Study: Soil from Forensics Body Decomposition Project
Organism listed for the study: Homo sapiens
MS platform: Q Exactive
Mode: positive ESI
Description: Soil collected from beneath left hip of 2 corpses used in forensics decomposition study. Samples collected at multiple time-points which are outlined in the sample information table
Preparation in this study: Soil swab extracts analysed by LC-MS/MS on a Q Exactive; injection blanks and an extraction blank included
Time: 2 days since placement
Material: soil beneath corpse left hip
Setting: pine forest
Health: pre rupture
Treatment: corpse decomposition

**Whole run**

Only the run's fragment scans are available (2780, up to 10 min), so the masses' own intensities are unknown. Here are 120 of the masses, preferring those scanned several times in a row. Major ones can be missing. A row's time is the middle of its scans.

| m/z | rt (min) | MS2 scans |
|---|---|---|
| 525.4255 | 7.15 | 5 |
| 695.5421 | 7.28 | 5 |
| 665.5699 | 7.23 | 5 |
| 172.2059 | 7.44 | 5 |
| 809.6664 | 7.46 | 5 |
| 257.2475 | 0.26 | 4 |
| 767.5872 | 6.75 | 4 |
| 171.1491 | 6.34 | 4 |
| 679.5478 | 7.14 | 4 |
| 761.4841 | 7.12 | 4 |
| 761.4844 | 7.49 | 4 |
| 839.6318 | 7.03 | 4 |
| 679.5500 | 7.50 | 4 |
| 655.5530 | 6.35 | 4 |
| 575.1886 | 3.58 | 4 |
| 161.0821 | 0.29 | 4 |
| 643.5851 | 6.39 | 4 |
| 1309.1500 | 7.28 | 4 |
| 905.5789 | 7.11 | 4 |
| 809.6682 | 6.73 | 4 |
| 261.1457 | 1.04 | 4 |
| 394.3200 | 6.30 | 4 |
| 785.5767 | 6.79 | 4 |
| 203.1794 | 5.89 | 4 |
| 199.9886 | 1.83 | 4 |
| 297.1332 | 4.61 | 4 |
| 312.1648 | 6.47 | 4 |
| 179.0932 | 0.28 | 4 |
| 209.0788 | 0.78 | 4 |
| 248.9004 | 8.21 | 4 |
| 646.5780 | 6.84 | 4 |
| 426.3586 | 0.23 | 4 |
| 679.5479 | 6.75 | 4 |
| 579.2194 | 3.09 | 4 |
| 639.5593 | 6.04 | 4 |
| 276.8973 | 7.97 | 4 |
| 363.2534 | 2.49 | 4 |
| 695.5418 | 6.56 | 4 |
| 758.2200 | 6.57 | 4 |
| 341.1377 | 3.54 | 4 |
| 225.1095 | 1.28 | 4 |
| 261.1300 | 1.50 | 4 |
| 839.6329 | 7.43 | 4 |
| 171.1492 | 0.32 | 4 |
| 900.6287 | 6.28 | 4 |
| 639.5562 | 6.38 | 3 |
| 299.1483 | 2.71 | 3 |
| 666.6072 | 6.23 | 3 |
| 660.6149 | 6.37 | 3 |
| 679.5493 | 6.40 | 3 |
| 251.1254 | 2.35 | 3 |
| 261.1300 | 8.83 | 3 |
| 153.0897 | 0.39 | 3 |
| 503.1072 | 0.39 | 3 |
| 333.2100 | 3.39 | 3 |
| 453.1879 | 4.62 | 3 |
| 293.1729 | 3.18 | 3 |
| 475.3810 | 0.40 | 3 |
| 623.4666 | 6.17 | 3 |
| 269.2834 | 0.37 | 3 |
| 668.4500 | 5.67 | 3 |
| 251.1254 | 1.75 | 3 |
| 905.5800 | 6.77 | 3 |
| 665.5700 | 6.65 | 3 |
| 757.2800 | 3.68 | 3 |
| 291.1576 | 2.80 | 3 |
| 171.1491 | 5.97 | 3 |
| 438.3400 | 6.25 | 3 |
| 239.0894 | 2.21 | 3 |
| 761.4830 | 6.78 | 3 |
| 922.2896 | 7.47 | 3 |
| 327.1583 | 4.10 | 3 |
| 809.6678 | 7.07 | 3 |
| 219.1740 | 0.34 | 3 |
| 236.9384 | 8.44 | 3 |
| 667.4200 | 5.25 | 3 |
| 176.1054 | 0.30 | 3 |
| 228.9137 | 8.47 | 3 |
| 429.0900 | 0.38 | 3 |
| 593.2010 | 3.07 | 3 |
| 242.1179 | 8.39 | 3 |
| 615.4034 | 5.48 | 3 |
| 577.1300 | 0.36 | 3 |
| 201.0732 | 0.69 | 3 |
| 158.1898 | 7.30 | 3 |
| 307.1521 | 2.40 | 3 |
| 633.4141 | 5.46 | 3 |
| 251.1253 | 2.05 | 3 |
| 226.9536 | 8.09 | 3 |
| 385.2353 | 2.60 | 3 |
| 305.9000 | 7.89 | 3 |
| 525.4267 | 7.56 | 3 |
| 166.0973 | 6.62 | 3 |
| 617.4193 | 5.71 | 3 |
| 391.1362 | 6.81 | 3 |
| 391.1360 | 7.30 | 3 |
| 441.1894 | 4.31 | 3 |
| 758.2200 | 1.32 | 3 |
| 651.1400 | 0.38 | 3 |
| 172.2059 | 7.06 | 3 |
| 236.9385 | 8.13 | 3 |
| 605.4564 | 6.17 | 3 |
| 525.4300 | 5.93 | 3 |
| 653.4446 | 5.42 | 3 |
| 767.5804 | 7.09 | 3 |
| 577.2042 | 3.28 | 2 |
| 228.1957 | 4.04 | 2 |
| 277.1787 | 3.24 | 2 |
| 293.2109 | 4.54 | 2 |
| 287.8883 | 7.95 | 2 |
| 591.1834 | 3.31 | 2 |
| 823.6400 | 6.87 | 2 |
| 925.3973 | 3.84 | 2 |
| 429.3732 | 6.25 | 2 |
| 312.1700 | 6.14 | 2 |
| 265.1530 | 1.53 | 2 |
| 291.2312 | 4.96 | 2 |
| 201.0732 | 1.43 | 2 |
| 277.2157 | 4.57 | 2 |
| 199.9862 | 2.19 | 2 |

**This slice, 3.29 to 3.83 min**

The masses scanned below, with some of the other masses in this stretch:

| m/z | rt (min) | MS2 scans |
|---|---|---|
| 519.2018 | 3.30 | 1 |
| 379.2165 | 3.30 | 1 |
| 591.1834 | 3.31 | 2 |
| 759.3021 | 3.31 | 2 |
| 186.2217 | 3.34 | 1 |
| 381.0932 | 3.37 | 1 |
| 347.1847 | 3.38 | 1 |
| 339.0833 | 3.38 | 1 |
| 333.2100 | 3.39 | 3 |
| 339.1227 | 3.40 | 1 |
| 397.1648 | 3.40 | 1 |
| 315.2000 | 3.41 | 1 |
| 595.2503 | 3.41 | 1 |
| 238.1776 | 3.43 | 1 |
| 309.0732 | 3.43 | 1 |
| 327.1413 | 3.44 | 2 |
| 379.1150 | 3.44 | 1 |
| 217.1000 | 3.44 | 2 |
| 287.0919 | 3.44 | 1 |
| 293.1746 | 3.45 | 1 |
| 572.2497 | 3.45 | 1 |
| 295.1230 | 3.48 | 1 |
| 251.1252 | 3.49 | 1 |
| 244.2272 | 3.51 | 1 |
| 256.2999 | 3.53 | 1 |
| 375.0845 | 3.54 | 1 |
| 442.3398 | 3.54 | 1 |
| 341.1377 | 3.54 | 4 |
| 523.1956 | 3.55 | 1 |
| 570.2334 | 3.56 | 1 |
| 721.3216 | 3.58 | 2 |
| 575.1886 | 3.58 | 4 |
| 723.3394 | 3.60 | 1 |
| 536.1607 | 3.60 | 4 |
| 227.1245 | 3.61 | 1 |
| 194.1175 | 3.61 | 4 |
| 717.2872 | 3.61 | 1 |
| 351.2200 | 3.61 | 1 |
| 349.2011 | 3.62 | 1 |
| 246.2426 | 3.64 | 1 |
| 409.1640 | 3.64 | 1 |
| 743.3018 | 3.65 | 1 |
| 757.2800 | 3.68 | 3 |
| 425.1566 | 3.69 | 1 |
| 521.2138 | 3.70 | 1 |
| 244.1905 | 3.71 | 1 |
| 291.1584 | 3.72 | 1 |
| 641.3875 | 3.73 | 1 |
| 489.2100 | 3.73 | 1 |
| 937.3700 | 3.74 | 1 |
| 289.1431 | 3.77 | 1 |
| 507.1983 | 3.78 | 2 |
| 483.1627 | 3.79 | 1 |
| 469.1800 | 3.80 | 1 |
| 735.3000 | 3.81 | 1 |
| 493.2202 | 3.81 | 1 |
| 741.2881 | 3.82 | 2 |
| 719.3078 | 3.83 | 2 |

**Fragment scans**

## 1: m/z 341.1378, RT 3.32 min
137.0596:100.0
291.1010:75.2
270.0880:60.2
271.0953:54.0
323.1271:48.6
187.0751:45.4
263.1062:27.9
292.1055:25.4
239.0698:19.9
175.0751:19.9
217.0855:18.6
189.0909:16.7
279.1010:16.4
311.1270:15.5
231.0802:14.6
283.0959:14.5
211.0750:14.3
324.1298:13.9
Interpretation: The ion is C20H21O5+. Likely class: Furanoid lignans.
Peaks: 137.0596 C8H9O2+ | 175.0751 C11H11O2+ | 187.0751 C12H11O2+ | 189.0909 C12H13O2+ | 211.0750 C14H11O2+ | 217.0855 C13H13O3+ | 231.0802 C17H11O+ | 239.0698 C15H11O3+ | 263.1062 C18H15O2+ loss of C2H6O3 | 270.0880 C16H14O4+• | 279.1010 C18H15O3+ loss of C2H6O2 | 283.0959 C17H15O4+ loss of C3H6O | 291.1010 C19H15O3+ | 311.1270 C19H19O4+ loss of CH2O | 323.1271 C20H19O4+ loss of H2O

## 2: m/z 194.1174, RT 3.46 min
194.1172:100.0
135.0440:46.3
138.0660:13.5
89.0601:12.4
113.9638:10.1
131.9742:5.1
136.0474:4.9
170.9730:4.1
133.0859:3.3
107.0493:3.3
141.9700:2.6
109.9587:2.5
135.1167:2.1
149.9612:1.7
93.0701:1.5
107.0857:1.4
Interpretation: The ion is C11H16NO2+.
Peaks: 107.0493 C7H7O+ loss of C4H9NO | 135.0440 C8H7O2+ loss of C3H9N | 135.1167 C10H15+ loss of CHNO2 | 194.1172 C11H16NO2+ (precursor)

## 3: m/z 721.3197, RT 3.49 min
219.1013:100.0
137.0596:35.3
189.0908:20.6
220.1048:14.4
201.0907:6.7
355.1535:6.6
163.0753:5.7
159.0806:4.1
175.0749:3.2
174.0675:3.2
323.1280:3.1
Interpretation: The ion is C40H49O12+.
Peaks: 137.0596 C8H9O2+ | 159.0806 C11H11O+ | 163.0753 C10H11O2+ | 189.0908 C12H13O2+ | 201.0907 C13H13O2+ | 219.1013 C13H15O3+ | 355.1535 C21H23O5+

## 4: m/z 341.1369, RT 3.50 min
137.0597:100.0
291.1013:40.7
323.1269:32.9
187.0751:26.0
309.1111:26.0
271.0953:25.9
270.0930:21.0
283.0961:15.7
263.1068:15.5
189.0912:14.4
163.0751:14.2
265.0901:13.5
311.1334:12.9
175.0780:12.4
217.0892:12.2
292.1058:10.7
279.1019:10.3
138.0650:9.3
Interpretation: The ion is C20H21O5+.
Ranked candidates for C20H22O6 [M+H-H2O]+: pinoresinol, COc1cc(C2OCC3C(c4ccc(O)c(OC)c4)OCC23)ccc1O, p=0.34 | Dehydrodiconiferyl alcohol, COc1cc(C2Oc3c(OC)cc(C=CCO)cc3C2CO)ccc1O, p=0.03 | none of these, p=0.63
Peaks: 137.0597 C8H9O2+ | 163.0751 C10H11O2+ | 187.0751 C12H11O2+ | 189.0912 C12H13O2+ | 263.1068 C18H15O2+ loss of C2H6O3 | 279.1019 C18H15O3+ loss of C2H6O2 | 283.0961 C17H15O4+ loss of C3H6O | 291.1013 C19H15O3+ | 309.1111 C19H17O4+ loss of CH4O | 323.1269 C20H19O4+ loss of H2O

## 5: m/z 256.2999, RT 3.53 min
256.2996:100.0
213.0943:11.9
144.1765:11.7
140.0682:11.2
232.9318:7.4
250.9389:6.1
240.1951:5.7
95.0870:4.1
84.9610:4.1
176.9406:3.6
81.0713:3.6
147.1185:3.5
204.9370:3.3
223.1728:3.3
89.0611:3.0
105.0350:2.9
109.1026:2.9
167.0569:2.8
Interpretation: Tentative composition C17H38N+. A better scan would help confirm this.

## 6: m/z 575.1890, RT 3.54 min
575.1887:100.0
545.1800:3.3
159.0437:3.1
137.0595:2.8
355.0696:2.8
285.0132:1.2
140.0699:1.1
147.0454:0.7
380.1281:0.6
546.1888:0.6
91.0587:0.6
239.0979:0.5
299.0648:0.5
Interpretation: The ion is C30H32NaO10+. Another ion of the same compound would help confirm this.
Peaks: 137.0595 C8H9O2+ | 159.0437 C10H7O2+ | 545.1800 C29H30NaO9+ loss of CH2O | 546.1888 C29H31NaO9+• | 575.1887 C30H32NaO10+ (precursor)

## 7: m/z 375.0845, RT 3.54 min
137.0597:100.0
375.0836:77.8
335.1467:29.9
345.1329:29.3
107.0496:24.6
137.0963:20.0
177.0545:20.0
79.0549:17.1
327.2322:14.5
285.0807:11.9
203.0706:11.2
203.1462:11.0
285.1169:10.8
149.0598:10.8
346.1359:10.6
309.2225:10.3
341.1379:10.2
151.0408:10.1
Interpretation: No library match. No confident formula. By mass alone: 137.0963 C9H13O+, 107.0496 C7H7O+, 79.0549 C6H7+.

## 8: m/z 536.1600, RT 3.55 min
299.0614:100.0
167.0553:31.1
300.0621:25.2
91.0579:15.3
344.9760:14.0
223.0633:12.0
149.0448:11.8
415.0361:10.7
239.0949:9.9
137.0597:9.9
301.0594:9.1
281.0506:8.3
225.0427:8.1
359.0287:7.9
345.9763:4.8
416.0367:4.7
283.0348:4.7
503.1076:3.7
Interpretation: Reads as siloxane background ion.

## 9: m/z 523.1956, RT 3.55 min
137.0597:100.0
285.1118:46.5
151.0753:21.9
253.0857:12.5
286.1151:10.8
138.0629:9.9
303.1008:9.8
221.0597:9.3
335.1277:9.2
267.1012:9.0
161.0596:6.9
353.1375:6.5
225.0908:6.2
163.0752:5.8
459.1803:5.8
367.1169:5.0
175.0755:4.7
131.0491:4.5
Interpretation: Likely formula C29H30O9 ([M+H]+, ion C29H31O9+).
Peaks: 131.0491 C9H7O+ | 137.0597 C8H9O2+ | 151.0753 C9H11O2+ | 161.0596 C10H9O2+ | 163.0752 C10H11O2+ | 175.0755 C11H11O2+ | 221.0597 C15H9O2+ | 225.0908 C15H13O2+ | 253.0857 C16H13O3+ | 267.1012 C17H15O3+ | 285.1118 C17H17O4+ | 303.1008 C20H15O3+ | 335.1277 C21H19O4+ | 353.1375 C21H21O5+ | 367.1169 C21H19O6+ | 459.1803 C28H27O6+ loss of CH2O2 + H2O

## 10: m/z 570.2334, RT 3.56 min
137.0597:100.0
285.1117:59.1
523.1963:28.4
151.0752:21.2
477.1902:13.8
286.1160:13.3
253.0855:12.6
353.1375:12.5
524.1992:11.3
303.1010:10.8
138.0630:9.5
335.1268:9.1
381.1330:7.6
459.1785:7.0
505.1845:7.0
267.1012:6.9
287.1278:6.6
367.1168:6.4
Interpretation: Likely formula C30H32O10 ([M+NH4]+, ion C30H36NO10+).
Peaks: 137.0597 C8H9O2+ | 151.0752 C9H11O2+ | 253.0855 C16H13O3+ | 267.1012 C17H15O3+ | 285.1117 C17H17O4+ | 287.1278 C17H19O4+ | 303.1010 C20H15O3+ | 335.1268 C21H19O4+ | 353.1375 C21H21O5+ | 367.1168 C21H19O6+ | 381.1330 C22H21O6+ | 477.1902 C28H29O7+ loss of C2H7NO3 | 505.1845 C29H29O8+ | 523.1963 C29H31O9+ loss of CH5NO

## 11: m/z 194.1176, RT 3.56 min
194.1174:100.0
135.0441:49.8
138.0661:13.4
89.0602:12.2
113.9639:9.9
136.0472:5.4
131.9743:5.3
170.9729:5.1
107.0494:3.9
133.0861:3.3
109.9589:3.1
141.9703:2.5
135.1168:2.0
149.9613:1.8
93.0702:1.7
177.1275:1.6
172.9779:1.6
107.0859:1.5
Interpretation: The ion is C11H16NO2+.
Peaks: 107.0494 C7H7O+ loss of C4H9NO | 135.0441 C8H7O2+ loss of C3H9N | 194.1174 C11H16NO2+ (precursor)

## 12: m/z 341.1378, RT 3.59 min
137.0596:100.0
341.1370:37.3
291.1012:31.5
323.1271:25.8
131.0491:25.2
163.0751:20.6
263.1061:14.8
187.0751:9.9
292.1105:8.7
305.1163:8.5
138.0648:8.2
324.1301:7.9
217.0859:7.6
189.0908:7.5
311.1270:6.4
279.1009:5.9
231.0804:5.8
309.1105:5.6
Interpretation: The ion is C20H21O5+.
Ranked candidates for C20H22O6 [M+H-H2O]+: pinoresinol, COc1cc(C2OCC3C(c4ccc(O)c(OC)c4)OCC23)ccc1O, p=0.35 | Dehydrodiconiferyl alcohol, COc1cc(C2Oc3c(OC)cc(C=CCO)cc3C2CO)ccc1O, p=0.03 | none of these, p=0.62
Peaks: 131.0491 C9H7O+ | 137.0596 C8H9O2+ | 163.0751 C10H11O2+ | 187.0751 C12H11O2+ | 189.0908 C12H13O2+ | 217.0859 C13H13O3+ | 231.0804 C17H11O+ | 263.1061 C18H15O2+ loss of C2H6O3 | 279.1009 C18H15O3+ loss of C2H6O2 | 291.1012 C19H15O3+ | 305.1163 C20H17O3+ loss of 2 H2O | 311.1270 C19H19O4+ loss of CH2O | 323.1271 C20H19O4+ loss of H2O | 341.1370 C20H21O5+ (precursor)

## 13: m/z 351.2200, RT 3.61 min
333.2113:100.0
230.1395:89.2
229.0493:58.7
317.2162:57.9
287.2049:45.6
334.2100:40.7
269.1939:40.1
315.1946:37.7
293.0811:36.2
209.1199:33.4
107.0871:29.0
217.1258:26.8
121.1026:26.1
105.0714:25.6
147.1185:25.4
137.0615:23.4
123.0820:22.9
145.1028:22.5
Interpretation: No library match. No confident formula. Mass differences fit H2O to 333.2113, CH2O2 + H2O to 287.2049.

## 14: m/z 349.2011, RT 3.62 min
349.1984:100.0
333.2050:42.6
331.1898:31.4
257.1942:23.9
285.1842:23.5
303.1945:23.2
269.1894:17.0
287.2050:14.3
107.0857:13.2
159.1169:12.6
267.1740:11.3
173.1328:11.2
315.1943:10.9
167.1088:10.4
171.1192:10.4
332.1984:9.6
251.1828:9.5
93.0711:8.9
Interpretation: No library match. No confident formula. By mass alone: 173.1328 C13H17+, 159.1169 C12H15+, 107.0857 C8H11+.

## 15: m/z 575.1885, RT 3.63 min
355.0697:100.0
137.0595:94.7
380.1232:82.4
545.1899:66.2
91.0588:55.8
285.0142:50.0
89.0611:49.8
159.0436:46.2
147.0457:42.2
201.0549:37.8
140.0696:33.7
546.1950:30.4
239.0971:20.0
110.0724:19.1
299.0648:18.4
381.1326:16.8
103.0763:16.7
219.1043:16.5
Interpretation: Appears at about the same time as scan 10, and together they fit one molecule, C30H32O10, as [M+NH4]+ there and [M+Na]+ here. Going by this scan only: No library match. No confident formula. By mass alone: 103.0763 C5H11O2+.

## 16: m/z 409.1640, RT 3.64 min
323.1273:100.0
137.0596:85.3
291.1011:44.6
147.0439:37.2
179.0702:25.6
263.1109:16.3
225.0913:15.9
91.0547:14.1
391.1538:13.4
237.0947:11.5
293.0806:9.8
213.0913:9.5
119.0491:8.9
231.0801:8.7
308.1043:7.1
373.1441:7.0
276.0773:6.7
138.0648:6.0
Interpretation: Tentative composition C24H25O6+.
Peaks: 91.0547 C7H7+ | 119.0491 C8H7O+ | 137.0596 C8H9O2+ | 147.0439 C9H7O2+ | 179.0702 C10H11O3+ | 213.0913 C14H13O2+ | 225.0913 C15H13O2+ | 231.0801 C17H11O+ | 291.1011 C19H15O3+ | 293.0806 C18H13O4+ | 323.1273 C20H19O4+ loss of C4H6O2 | 373.1441 C24H21O4+ loss of 2 H2O | 391.1538 C24H23O5+ loss of H2O

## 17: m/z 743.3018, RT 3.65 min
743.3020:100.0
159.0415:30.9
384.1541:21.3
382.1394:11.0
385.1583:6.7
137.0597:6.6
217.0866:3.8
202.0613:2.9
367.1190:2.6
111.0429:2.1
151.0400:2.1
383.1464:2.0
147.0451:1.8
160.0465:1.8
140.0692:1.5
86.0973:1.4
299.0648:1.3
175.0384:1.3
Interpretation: The ion is C40H48NaO12+. Another ion of the same compound would help confirm this.
Peaks: 137.0597 C8H9O2+ | 147.0451 C9H7O2+ | 151.0400 C8H7O3+ | 159.0415 C8H8NaO2+ | 175.0384 C10H7O3+ | 217.0866 C13H13O3+ | 367.1190 C21H19O6+ | 382.1394 C20H23NaO6+• | 383.1464 C20H24NaO6+ | 384.1541 C20H25NaO6+• | 743.3020 C40H48NaO12+ (precursor)

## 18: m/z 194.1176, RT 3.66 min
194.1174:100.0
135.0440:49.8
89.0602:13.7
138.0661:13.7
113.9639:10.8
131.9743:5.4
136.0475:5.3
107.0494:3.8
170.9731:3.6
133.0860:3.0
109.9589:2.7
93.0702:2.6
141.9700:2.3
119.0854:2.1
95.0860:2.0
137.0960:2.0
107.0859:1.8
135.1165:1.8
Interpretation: The ion is C11H16NO2+.
Peaks: 93.0702 C7H9+ | 95.0860 C7H11+ loss of C4H5NO2 | 107.0494 C7H7O+ loss of C4H9NO | 119.0854 C9H11+ loss of C2H5NO2 | 135.0440 C8H7O2+ loss of C3H9N | 137.0960 C9H13O+ loss of C2H3NO | 194.1174 C11H16NO2+ (precursor)

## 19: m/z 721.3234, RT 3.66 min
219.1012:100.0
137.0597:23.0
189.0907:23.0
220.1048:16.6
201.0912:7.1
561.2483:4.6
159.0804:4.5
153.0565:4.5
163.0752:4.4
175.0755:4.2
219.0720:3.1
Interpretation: The ion is C40H49O12+.
Peaks: 137.0597 C8H9O2+ | 159.0804 C11H11O+ | 163.0752 C10H11O2+ | 175.0755 C11H11O2+ | 189.0907 C12H13O2+ | 201.0912 C13H13O2+ | 219.1012 C13H15O3+ | 561.2483 C33H37O8+

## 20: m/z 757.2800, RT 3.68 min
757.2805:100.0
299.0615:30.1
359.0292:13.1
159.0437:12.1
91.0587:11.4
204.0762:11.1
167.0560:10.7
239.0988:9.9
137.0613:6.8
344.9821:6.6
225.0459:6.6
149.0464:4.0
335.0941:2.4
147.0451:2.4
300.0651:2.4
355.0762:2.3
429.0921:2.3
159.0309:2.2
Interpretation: Tentative composition C40H46NaO13+. Another ion of the same compound would help confirm this.
Peaks: 147.0451 C9H7O2+ | 159.0437 C10H7O2+ | 167.0560 C5H11O6+ | 204.0762 C10H13NaO3+• | 299.0615 C9H15O11+ | 335.0941 C11H20NaO10+ | 757.2805 C40H46NaO13+ (precursor)

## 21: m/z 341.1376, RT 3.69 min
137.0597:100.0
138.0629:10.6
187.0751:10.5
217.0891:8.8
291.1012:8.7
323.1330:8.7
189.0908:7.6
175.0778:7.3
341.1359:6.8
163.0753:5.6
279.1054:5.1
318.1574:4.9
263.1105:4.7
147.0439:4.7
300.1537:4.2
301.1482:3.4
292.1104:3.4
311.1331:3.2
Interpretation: The ion is C20H21O5+. A better scan would help confirm this.
Peaks: 137.0597 C8H9O2+ | 147.0439 C9H7O2+ | 163.0753 C10H11O2+ | 187.0751 C12H11O2+ | 189.0908 C12H13O2+ | 291.1012 C19H15O3+ | 341.1359 C20H21O5+ (precursor)

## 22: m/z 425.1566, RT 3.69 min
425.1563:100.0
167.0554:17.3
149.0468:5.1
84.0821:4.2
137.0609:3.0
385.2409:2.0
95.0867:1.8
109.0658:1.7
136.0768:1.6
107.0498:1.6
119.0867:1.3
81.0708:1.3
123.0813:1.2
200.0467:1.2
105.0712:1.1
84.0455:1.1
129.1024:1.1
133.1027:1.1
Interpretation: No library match. No confident formula. By mass alone: 129.1024 C6H13N2O+, 123.0813 C8H11O+, 107.0498 C7H7O+.

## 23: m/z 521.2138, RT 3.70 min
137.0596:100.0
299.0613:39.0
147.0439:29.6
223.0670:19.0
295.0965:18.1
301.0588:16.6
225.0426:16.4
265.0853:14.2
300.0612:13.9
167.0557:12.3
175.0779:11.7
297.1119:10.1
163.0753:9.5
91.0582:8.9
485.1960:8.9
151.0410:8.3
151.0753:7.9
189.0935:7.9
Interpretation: Tentative composition C28H34NaO8+.
Peaks: 137.0596 C8H9O2+ | 147.0439 C9H7O2+ | 151.0753 C9H11O2+ | 163.0753 C10H11O2+ | 167.0557 C5H11O6+ | 265.0853 C17H13O3+ | 295.0965 C18H15O4+ | 297.1119 C18H17O4+ | 300.0612 C14H13NaO6+•

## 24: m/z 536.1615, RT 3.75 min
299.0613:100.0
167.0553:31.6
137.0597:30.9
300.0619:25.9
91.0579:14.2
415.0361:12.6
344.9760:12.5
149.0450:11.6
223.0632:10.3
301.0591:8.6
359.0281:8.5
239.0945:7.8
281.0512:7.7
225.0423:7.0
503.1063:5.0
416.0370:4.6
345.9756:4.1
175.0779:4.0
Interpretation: Reads as siloxane background ion.

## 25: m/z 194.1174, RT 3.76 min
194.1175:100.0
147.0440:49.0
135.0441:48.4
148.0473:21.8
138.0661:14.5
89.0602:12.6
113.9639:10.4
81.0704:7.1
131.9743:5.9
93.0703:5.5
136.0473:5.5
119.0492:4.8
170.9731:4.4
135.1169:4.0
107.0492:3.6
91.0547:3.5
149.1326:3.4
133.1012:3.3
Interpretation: Tentative composition C11H16NO2+.

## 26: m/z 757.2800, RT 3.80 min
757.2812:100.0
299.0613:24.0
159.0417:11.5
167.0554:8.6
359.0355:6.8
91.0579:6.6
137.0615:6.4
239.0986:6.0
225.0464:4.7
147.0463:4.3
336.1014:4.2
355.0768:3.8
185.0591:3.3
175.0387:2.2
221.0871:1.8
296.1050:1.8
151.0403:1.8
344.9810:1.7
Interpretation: Likely formula C40H46O13 ([M+Na]+, ion C40H46NaO13+). Another ion of the same compound would help confirm this.
Peaks: 159.0417 C8H8NaO2+ | 167.0554 C5H11O6+ | 175.0387 C10H7O3+ | 185.0591 C12H9O2+ | 299.0613 C9H15O11+ | 757.2812 C40H46NaO13+ (precursor)

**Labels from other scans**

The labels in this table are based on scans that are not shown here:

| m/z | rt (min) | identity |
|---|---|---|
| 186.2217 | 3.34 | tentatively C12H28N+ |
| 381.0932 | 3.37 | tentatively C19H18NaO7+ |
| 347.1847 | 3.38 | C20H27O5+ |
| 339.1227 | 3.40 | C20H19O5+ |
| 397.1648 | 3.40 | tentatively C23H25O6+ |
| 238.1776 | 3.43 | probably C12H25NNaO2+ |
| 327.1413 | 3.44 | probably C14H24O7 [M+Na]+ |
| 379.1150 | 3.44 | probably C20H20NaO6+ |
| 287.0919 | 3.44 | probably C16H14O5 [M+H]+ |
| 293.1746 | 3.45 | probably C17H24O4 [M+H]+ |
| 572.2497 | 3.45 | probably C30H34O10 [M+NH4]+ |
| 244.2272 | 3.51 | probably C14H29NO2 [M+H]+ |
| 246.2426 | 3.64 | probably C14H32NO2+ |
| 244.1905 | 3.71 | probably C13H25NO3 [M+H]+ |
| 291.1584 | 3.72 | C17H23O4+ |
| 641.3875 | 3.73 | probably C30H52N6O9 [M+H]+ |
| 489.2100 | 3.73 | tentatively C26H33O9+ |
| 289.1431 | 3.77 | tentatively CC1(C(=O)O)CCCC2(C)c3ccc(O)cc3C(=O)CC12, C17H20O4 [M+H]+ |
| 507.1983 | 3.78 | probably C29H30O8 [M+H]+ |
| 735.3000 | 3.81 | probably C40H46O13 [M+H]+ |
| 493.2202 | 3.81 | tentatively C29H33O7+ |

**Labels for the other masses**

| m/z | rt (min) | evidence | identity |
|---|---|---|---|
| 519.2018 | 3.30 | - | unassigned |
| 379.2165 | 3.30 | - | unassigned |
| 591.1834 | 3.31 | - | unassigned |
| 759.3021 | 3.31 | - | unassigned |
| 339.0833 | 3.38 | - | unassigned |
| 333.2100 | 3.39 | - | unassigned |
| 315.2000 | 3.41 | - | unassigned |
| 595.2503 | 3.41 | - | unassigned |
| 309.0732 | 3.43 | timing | probably [M+Na]+ of the molecule that gives 287.0919 (C16H14O5) |
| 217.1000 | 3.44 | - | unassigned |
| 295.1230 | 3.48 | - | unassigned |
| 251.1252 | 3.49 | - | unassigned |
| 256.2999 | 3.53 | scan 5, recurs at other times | tentatively C17H38N+ (perhaps background, or a peak's tail) |
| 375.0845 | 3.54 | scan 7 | unassigned |
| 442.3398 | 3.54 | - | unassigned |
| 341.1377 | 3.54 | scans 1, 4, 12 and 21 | C20H21O5+ |
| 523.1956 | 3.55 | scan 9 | probably C29H30O9 [M+H]+ |
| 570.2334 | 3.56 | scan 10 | probably C30H32O10 [M+NH4]+ |
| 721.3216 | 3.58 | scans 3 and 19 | C40H49O12+ |
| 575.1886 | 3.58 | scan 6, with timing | probably [M+Na]+ of the molecule that gives 570.2334 (C30H32O10) |
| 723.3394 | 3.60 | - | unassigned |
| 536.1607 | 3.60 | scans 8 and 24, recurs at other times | probably a siloxane background ion (perhaps background, or a peak's tail) |
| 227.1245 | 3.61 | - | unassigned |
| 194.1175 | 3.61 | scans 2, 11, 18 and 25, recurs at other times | C11H16NO2+ (perhaps background, or a peak's tail) |
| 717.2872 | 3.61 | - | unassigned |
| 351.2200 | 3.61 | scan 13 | unassigned |
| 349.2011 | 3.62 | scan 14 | unassigned |
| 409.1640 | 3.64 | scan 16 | tentatively C24H25O6+ |
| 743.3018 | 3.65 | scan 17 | probably C40H48NaO12+ |
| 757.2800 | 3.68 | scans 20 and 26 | probably C40H46O13 [M+Na]+ |
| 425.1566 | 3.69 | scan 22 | unassigned |
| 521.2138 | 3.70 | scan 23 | tentatively C28H34NaO8+ |
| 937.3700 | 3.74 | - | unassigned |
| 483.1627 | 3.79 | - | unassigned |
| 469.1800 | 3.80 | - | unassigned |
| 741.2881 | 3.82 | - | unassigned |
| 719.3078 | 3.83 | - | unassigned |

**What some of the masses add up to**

- At 3.44 min, 2 masses probably come from one molecule, C16H14O5: 287.0919 [M+H]+ and 309.0732 [M+Na]+.
- At 3.56 min, 2 masses probably come from one molecule, C30H32O10: 570.2334 [M+NH4]+ and 575.1886 [M+Na]+.